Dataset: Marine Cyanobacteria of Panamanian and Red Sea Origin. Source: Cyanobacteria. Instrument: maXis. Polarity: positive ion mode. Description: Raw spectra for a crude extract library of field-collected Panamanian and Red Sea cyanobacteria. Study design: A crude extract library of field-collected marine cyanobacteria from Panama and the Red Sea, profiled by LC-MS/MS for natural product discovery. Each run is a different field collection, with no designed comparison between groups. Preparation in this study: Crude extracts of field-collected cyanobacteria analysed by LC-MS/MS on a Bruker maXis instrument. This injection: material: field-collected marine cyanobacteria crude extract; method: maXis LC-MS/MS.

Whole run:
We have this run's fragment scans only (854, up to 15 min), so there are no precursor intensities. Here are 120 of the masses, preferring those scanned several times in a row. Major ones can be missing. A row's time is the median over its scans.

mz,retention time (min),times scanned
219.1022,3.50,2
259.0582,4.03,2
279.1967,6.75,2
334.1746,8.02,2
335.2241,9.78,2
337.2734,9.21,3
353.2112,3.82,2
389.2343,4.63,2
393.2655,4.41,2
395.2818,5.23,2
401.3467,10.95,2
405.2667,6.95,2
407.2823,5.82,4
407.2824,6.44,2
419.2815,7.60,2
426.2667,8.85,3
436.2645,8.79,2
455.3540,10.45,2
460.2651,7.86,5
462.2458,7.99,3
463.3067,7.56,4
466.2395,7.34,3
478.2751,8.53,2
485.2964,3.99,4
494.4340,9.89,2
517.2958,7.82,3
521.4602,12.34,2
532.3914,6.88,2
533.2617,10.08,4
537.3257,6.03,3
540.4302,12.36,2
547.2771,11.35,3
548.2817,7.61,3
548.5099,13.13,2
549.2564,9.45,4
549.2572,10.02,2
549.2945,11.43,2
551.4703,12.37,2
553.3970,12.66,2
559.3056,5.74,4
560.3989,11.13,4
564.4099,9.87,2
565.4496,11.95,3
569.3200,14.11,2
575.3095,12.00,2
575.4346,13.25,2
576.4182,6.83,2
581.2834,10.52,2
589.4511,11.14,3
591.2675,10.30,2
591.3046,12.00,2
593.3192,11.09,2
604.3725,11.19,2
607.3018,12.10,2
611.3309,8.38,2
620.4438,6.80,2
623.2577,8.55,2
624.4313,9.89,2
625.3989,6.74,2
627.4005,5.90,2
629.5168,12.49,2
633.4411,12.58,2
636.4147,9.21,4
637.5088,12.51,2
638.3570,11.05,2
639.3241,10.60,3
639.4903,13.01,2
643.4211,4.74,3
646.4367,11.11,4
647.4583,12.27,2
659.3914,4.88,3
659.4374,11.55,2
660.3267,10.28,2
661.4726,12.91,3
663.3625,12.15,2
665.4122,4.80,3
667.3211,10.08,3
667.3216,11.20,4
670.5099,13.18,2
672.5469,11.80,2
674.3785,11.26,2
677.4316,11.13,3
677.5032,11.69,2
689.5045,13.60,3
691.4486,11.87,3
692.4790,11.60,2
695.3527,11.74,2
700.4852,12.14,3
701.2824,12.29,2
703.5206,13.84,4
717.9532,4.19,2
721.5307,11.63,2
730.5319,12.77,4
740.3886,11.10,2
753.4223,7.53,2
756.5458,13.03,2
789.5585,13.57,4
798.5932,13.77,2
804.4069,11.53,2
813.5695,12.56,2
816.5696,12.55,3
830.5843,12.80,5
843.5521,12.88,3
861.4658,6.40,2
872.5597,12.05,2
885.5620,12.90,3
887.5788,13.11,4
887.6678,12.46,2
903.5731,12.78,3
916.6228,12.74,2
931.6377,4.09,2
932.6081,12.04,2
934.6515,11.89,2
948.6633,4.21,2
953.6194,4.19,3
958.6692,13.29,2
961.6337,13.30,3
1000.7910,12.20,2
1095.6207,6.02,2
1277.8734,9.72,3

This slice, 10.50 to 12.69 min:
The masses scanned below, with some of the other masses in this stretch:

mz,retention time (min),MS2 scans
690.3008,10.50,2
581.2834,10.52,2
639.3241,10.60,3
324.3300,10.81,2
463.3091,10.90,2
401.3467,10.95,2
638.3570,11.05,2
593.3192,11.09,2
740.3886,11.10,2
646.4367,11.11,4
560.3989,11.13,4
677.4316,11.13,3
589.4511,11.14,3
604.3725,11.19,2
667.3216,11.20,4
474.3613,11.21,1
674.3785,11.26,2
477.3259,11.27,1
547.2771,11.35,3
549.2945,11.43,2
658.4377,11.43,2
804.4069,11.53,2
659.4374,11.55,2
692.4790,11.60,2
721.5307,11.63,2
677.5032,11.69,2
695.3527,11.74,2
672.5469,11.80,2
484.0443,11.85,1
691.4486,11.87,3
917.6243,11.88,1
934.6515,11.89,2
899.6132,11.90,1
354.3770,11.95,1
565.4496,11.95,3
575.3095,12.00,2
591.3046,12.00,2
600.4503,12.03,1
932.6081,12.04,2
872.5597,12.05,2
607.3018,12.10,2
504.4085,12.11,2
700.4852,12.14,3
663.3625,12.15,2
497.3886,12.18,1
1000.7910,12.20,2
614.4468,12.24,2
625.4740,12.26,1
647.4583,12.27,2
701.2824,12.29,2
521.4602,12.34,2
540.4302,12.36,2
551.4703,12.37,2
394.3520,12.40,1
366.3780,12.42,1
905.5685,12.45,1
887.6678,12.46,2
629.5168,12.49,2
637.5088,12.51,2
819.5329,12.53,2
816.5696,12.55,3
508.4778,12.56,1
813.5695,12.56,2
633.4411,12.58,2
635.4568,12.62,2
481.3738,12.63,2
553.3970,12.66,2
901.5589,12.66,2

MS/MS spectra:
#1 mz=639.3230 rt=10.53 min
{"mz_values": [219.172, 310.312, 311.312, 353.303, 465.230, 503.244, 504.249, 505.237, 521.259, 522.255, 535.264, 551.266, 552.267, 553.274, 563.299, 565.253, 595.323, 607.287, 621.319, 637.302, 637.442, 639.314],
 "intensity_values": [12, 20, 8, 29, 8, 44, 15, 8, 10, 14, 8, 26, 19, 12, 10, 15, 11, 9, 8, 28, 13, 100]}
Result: Ion formula probably C37H43N4O6+. (p = 0.87). Class: Tetrapyrroles and derivatives. A better scan would help confirm this.
Peak assignments: 219.172: C10H23N2O3+ | 551.266: C33H35N4O4+ | 553.274: C34H37N2O5+ | 563.299: C35H39N4O3+ | 595.323: C36H43N4O4+ | 607.287: C36H39N4O5+ | 639.314: C37H43N4O6+ (precursor)

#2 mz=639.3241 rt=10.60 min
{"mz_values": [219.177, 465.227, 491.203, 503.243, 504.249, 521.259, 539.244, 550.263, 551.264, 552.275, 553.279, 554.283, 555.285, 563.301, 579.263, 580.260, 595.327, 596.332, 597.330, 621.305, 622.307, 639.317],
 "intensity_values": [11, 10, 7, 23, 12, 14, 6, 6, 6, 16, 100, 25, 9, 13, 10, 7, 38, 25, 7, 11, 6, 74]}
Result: Composition C37H43N4O6+; not identified further. (p = 0.93). Class: Tetrapyrroles and derivatives. A better scan would help confirm this.
Peak assignments: 219.177: C15H23O+ | 550.263: C35H36NO5+ | 551.264: C33H35N4O4+ | 552.275: C35H38NO5+ | 553.279: C33H37N4O4+ | 563.301: C35H39N4O3+ | 579.263: C34H35N4O5+ | 595.327: C36H43N4O4+ | 621.305: C37H41N4O5+ | 639.317: C37H43N4O6+ (precursor)

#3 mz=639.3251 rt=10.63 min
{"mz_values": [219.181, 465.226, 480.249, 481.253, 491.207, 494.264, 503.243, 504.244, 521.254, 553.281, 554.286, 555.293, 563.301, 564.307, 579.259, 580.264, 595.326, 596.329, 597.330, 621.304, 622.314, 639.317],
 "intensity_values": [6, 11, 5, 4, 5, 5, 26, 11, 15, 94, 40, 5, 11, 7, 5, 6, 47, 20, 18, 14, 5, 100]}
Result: Likely formula C37H42N4O6 ([M+H]+, ion C37H43N4O6+). (p = 0.71). Class: Tetrapyrroles and derivatives.
Peak assignments: 219.181: C9H23N4O2+ | 521.254: C32H33N4O3+ | 553.281: C33H37N4O4+ | 555.293: C33H39N4O4+ | 563.301: C35H39N4O3+ | 579.259: C34H35N4O5+ | 580.264: C36H38NO6+ | 595.326: C36H43N4O4+ | 621.304: C37H41N4O5+ | 639.317: C37H43N4O6+ (precursor)

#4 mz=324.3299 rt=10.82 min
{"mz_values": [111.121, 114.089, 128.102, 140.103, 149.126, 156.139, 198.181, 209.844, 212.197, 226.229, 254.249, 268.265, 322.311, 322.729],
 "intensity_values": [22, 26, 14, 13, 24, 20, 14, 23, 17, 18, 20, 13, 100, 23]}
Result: Ion formula probably C21H42NO+. A better scan would help confirm this.

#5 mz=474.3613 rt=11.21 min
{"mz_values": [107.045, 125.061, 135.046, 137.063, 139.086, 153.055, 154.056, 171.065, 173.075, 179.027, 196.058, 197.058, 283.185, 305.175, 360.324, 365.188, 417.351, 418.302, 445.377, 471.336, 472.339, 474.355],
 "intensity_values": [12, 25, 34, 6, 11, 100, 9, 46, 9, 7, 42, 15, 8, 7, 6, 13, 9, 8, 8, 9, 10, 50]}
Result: Ion formula probably C29H48NO4+. A better scan would help confirm this. (p = 0.80).
Peak assignments: 125.061: C7H9O2+ | 135.046: C8H7O2+ | 153.055: C8H9O3+ | 171.065: C8H11O4+ | 197.058: C13H9O2+ | 305.175: C18H25O4+ | 474.355: C29H48NO4+ (precursor)

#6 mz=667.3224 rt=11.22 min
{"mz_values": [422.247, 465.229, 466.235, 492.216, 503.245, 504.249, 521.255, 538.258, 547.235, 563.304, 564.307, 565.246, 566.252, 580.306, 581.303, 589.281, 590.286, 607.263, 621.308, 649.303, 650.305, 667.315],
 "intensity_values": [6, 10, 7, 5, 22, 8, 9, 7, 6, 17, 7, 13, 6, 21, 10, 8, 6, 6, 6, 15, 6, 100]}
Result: Ion formula probably C38H43N4O7+. (p = 0.55).
Peak assignments: 521.255: C32H33N4O3+ | 547.235: C33H31N4O4+ | 565.246: C33H33N4O5+ | 589.281: C36H37N4O4+ | 621.308: C37H41N4O5+ | 649.303: C38H41N4O6+ | 667.315: C38H43N4O7+ (precursor)

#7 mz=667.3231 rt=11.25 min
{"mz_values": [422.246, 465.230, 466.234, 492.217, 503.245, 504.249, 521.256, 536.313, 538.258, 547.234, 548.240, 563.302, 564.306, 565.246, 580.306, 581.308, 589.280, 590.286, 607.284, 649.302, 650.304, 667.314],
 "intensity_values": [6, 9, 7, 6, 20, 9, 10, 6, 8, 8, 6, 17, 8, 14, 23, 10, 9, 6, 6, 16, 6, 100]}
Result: Ion formula probably C38H43N4O7+. (p = 0.55).
Peak assignments: 521.256: C32H33N4O3+ | 536.313: C36H42NO3+ | 547.234: C33H31N4O4+ | 565.246: C33H33N4O5+ | 589.280: C36H37N4O4+ | 649.302: C38H41N4O6+ | 667.314: C38H43N4O7+ (precursor)

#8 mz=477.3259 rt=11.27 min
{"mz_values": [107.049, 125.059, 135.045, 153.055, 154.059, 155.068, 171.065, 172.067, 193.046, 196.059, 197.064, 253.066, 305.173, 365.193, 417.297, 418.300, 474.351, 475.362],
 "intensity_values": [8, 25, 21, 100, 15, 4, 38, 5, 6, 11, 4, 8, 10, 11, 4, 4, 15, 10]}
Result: Ion formula probably C26H46NaO6+. (p = 0.66).
Peak assignments: 107.049: C7H7O+ | 135.045: C8H7O2+ | 153.055: C8H9O3+ | 171.065: C8H11O4+ | 193.046: C8H10NaO4+ | 305.173: C16H26NaO4+ | 365.193: C18H30NaO6+

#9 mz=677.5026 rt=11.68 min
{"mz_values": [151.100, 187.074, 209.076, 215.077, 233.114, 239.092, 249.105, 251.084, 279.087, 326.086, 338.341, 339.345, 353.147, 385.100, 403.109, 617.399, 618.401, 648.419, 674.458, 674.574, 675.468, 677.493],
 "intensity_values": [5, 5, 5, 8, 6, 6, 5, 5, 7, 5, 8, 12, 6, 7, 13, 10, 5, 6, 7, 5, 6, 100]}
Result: Ion formula probably C38H70NaO8+. Another ion of the same compound would help confirm this.

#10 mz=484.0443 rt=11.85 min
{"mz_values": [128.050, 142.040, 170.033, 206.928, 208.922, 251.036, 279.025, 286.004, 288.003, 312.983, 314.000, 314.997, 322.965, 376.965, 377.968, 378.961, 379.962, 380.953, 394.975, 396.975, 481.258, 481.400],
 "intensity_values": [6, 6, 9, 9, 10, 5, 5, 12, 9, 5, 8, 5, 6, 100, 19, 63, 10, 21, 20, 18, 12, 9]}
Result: Likely Cc1ccccc1NC(=O)c1cc2ccccc2c(N=Nc2cc(Cl)c(Cl)cc2Cl)c1O (C24H16Cl3N3O2, [M+H]+). (p = 0.83).
Peak assignments: 128.050: C9H6N+ | 312.983: C17H7Cl2O2+ | 394.975: C22H10Cl3O+
Ranked candidates for C24H16Cl3N3O2 [M+H]+: 0.83 Cc1ccccc1NC(=O)c1cc2ccccc2c(N=Nc2cc(Cl)c(Cl)cc2Cl)c1O | 0.17 none of these

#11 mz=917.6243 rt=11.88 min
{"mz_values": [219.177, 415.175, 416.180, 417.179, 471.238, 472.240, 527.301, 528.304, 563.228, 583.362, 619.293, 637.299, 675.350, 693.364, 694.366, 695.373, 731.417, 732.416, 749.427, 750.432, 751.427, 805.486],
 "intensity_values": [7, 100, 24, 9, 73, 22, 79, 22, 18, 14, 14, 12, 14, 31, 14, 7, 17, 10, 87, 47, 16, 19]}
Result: Tentatively CC(C)(C)c1cc(CCC(=O)OCC(CO)(COC(=O)CCc2cc(C(C)(C)C)c(O)c(C(C)(C)C)c2)COC(=O)CCc2cc(C(C)(C)C)c(O)c(C(C)(C)C)c2)cc(C(C)(C)C)c1O (C56H84O10, [M+H]+). (p = 0.66).
Peak assignments: 219.177: C15H23O+ | 415.175: C23H27O7+ | 471.238: C27H35O7+ | 527.301: C31H43O7+ | 563.228: C32H35O9+ | 583.362: C35H51O7+ | 619.293: C36H43O9+ | 637.299: C36H45O10+ | 675.350: C40H51O9+ | 693.364: C40H53O10+ | 695.373: C40H55O10+ | 731.417: C44H59O9+ | 749.427: C44H61O10+ | 805.486: C48H69O10+
Ranked candidates for C56H84O10 [M+H]+: 0.66 CC(C)(C)c1cc(CCC(=O)OCC(CO)(COC(=O)CCc2cc(C(C)(C)C)c(O)c(C(C)(C)C)c2)COC(=O)CCc2cc(C(C)(C)C)c(O)c(C(C)(C)C)c2)cc(C(C)(C)C)c1O | 0.34 none of these

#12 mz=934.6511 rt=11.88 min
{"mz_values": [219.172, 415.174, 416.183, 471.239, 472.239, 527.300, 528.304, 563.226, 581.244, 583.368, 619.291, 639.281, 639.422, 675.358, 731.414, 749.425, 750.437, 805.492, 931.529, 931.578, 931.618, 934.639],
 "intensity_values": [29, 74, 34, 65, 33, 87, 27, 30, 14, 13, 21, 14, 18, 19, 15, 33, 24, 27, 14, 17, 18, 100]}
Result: Comes out with scan 11, and together they fit one molecule, C56H84O10, as [M+H]+ there and [M+NH4]+ here. That would make the ion C56H88NO10+.
Peak assignments: 219.172: C15H23O+ | 416.183: C26H26NO4+ | 471.239: C27H35O7+ | 527.300: C31H43O7+ | 581.244: C32H37O10+ | 583.368: C35H51O7+ | 639.422: C39H59O7+ | 749.425: C44H61O10+ | 805.492: C48H69O10+ | 934.639: C56H88NO10+ (precursor)

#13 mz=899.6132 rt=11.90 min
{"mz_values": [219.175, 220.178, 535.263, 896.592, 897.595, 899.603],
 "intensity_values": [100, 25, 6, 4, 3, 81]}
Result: Comes out with scan 11, and the two masses fit one molecule, C56H84O10, as [M+H]+ there and [M+H-H2O]+ here. That would make the ion C56H83O9+.
Peak assignments: 219.175: C15H23O+ | 899.603: C56H83O9+ (precursor)

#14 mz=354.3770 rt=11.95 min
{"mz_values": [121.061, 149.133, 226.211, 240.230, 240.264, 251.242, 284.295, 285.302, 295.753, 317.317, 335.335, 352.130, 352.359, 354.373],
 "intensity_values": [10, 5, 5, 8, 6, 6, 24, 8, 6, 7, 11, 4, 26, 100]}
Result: Ion formula probably C23H48NO+. A better scan would help confirm this.

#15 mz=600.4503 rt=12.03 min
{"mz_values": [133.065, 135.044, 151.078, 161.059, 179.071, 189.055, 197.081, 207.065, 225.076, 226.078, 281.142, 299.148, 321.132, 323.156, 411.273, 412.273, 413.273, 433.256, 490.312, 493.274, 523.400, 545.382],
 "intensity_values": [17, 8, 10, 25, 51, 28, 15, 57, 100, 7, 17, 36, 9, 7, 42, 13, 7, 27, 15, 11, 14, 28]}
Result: Ion formula probably C33H62NO8+. Another ion of the same compound would help confirm this. (p = 0.62).
Peak assignments: 133.065: C9H9O+ | 135.044: C8H7O2+ | 161.059: C10H9O2+ | 179.071: C10H11O3+ | 189.055: C11H9O3+ | 197.081: C10H13O4+ | 207.065: C11H11O4+ | 225.076: C11H13O5+ | 299.148: C15H23O6+ | 321.132: C17H21O6+ | 411.273: C23H39O6+ | 412.273: C22H38NO6+ | 523.400: C31H55O6+

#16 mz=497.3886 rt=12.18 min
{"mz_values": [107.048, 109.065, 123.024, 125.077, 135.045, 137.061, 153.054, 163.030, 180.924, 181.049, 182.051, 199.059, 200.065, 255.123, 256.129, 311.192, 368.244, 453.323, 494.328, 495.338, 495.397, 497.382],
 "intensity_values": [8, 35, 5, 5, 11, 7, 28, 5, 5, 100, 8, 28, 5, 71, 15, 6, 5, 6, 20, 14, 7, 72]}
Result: Likely formula C29H52O6 ([M+H]+, ion C29H53O6+). (p = 0.79).
Peak assignments: 107.048: C7H7O+ | 109.065: C7H9O+ | 135.045: C8H7O2+ | 137.061: C8H9O2+ | 153.054: C8H9O3+ | 181.049: C9H9O4+ | 199.059: C9H11O5+ | 255.123: C13H19O5+ | 453.323: C26H45O6+ | 497.382: C29H53O6+ (precursor)

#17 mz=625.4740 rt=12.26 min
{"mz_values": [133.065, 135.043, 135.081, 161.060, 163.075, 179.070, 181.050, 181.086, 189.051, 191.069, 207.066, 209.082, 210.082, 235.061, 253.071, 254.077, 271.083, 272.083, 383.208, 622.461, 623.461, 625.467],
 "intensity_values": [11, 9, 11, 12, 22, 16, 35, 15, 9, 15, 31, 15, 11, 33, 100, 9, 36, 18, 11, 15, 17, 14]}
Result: Ion formula probably C36H65O8+. (p = 0.59).
Peak assignments: 133.065: C9H9O+ | 135.043: C8H7O2+ | 135.081: C9H11O+ | 161.060: C10H9O2+ | 163.075: C10H11O2+ | 179.070: C10H11O3+ | 181.050: C9H9O4+ | 181.086: C10H13O3+ | 191.069: C11H11O3+ | 207.066: C11H11O4+ | 209.082: C11H13O4+ | 235.061: C12H11O5+ | 253.071: C12H13O6+ | 271.083: C12H15O7+ | 383.208: C20H31O7+ | 625.467: C36H65O8+ (precursor)

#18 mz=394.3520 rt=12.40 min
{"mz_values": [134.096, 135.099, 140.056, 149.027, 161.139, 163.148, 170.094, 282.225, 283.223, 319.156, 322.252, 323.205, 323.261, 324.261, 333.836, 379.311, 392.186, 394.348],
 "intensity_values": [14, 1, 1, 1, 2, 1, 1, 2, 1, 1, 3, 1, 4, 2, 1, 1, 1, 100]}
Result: Ion formula probably C21H48NO5+. The call may need more than this one scan. (p = 0.64).
Peak assignments: 163.148: C12H19+

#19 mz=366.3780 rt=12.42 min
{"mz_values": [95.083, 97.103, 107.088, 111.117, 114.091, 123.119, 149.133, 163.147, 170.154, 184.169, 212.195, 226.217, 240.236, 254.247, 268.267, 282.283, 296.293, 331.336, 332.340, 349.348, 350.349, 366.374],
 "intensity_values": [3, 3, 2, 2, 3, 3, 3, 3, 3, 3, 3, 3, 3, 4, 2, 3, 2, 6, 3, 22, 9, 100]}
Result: Likely formula C24H47NO ([M+H]+, ion C24H48NO+). (p = 0.91).
Peak assignments: 97.103: C7H13+ | 111.117: C8H15+ | 114.091: C6H12NO+ | 149.133: C11H17+ | 163.147: C12H19+ | 170.154: C10H20NO+ | 184.169: C11H22NO+ | 226.217: C14H28NO+ | 254.247: C16H32NO+ | 296.293: C19H38NO+ | 331.336: C24H43+ | 349.348: C24H45O+ | 366.374: C24H48NO+ (precursor)

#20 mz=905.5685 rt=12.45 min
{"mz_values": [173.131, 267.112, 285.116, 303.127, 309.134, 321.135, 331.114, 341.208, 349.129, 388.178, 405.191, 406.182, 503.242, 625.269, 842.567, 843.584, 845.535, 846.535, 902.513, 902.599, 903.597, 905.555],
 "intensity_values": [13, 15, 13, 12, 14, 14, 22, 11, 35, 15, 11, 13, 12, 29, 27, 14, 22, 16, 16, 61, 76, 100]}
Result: Ion formula probably C55H75N4O7+. What was isolated is the M+2 isotope of that ion. (p = 0.60)

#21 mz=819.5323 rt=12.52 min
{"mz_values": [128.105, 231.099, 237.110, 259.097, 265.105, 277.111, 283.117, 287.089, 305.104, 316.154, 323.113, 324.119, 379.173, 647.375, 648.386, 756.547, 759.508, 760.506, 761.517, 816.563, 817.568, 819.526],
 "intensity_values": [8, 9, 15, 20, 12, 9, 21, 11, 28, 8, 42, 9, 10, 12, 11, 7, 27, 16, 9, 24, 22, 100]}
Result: Likely formula C44H76O12 ([M+Na]+, ion C44H76NaO12+). (p = 0.74).
Peak assignments: 647.375: C34H56NaO10+ | 819.526: C44H76NaO12+ (precursor)

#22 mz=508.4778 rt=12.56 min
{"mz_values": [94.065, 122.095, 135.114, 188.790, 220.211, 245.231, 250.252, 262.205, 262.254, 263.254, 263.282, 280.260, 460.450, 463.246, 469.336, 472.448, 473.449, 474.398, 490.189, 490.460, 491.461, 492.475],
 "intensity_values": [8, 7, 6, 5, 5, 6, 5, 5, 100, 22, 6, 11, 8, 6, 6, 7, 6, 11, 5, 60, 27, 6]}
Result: Tentatively the lipid Cer 32:2;O2 (C32H61NO3, [M+H]+). A better scan would help confirm this. (p = 0.51).
Peak assignments: 94.065: C6H8N+ | 122.095: C8H12N+ | 250.252: C17H32N+ | 262.254: C18H32N+ | 460.450: C31H58NO+ | 472.448: C32H58NO+ | 490.460: C32H60NO2+

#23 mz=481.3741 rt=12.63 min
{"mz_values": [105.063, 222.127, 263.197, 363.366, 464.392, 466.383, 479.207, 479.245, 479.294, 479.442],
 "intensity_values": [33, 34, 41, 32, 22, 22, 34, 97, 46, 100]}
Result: Ion formula probably C27H54NaO3S+. Another ion of the same compound would help confirm this.

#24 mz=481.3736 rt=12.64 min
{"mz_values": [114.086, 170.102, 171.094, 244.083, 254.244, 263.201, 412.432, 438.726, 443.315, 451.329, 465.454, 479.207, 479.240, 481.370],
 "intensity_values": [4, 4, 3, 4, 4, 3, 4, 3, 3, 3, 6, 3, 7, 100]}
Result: Ion formula probably C27H54NaO3S+. Another ion of the same compound would help confirm this.

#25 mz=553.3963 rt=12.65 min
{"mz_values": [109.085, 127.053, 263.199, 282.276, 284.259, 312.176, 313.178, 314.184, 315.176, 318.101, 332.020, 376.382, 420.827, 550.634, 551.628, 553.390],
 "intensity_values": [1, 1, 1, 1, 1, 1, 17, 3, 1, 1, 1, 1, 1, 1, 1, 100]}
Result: Ion formula probably C30H58NaO5S+. (p = 0.71).
Peak assignments: 313.178: C15H30NaO3S+ | 553.390: C30H58NaO5S+ (precursor)
Ranked candidates for C30H58O5S [M+Na]+: 0.37 Didodecyl 3,3'-sulphinylbispropionate, CCCCCCCCCCCCOC(=O)CC[S+]([O-])CCC(=O)OCCCCCCCCCCCC | 0.63 none of these

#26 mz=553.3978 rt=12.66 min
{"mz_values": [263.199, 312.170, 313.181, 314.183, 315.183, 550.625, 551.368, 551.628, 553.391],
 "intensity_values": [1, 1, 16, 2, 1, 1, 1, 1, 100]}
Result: Likely formula C30H58O5S ([M+Na]+, ion C30H58NaO5S+). (p = 0.70).
Ranked candidates for C30H58O5S [M+Na]+: 0.37 Didodecyl 3,3'-sulphinylbispropionate, CCCCCCCCCCCCOC(=O)CC[S+]([O-])CCC(=O)OCCCCCCCCCCCC | 0.63 none of these

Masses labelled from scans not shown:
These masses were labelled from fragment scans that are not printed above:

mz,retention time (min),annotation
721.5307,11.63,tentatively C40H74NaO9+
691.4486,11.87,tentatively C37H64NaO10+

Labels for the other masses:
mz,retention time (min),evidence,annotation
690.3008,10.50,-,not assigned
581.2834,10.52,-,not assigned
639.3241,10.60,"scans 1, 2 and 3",probably C37H42N4O6 [M+H]+
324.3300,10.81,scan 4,tentatively C21H42NO+
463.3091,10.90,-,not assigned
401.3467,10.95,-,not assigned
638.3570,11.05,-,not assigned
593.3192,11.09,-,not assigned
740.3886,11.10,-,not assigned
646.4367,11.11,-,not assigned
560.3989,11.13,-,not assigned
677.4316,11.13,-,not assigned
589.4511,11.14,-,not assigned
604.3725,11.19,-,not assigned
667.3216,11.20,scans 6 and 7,tentatively C38H43N4O7+
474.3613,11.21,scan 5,tentatively C29H48NO4+
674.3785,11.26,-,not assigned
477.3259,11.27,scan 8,tentatively C26H46NaO6+
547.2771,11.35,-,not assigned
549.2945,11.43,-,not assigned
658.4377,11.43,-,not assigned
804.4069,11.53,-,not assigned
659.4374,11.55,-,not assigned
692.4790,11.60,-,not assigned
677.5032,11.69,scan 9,tentatively C38H70NaO8+
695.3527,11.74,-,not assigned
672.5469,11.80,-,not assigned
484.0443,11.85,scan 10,"likely Cc1ccccc1NC(=O)c1cc2ccccc2c(N=Nc2cc(Cl)c(Cl)cc2Cl)c1O, C24H16Cl3N3O2 [M+H]+"
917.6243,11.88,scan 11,"tentatively CC(C)(C)c1cc(CCC(=O)OCC(CO)(COC(=O)CCc2cc(C(C)(C)C)c(O)c(C(C)(C)C)c2)COC(=O)CCc2cc(C(C)(C)C)c(O)c(C(C)(C)C)c2)cc(C(C)(C)C)c1O, C56H84O10 [M+H]+, usually a lab contaminant"
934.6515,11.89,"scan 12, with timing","probably [M+NH4]+ of the molecule that gives 917.6243 (C56H84O10), usually a lab contaminant"
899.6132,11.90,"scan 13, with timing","probably [M+H-H2O]+ of the molecule that gives 917.6243 (C56H84O10), usually a lab contaminant"
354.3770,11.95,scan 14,tentatively C23H48NO+
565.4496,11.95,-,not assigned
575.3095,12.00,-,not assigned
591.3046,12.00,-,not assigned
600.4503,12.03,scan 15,tentatively C33H62NO8+
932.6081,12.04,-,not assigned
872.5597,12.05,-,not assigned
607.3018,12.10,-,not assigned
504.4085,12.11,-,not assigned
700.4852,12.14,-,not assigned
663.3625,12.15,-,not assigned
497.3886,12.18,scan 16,probably C29H52O6 [M+H]+
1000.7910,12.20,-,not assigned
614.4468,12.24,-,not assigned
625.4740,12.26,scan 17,tentatively C36H65O8+
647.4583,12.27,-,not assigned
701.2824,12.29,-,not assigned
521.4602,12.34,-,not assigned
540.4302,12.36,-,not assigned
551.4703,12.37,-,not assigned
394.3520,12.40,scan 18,tentatively C21H48NO5+
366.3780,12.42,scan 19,probably C24H47NO [M+H]+
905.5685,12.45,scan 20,perhaps an isotope peak of C55H75N4O7+
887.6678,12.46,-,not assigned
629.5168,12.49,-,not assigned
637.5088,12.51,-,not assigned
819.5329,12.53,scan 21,probably C44H76O12 [M+Na]+
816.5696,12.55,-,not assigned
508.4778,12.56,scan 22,"tentatively Cer 32:2;O2, C32H61NO3 [M+H]+"
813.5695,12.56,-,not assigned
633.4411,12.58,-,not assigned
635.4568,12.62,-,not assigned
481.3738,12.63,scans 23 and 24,tentatively C27H54NaO3S+
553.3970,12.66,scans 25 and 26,probably C30H58O5S [M+Na]+
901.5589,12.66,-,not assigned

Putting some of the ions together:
- At 11.88 min, 3 masses probably come from one molecule, tentatively CC(C)(C)c1cc(CCC(=O)OCC(CO)(COC(=O)CCc2cc(C(C)(C)C)c(O)c(C(C)(C)C)c2)COC(=O)CCc2cc(C(C)(C)C)c(O)c(C(C)(C)C)c2)cc(C(C)(C)C)c1O (C56H84O10), usually a lab contaminant: 917.6243 [M+H]+, 934.6515 [M+NH4]+ and 899.6132 [M+H-H2O]+.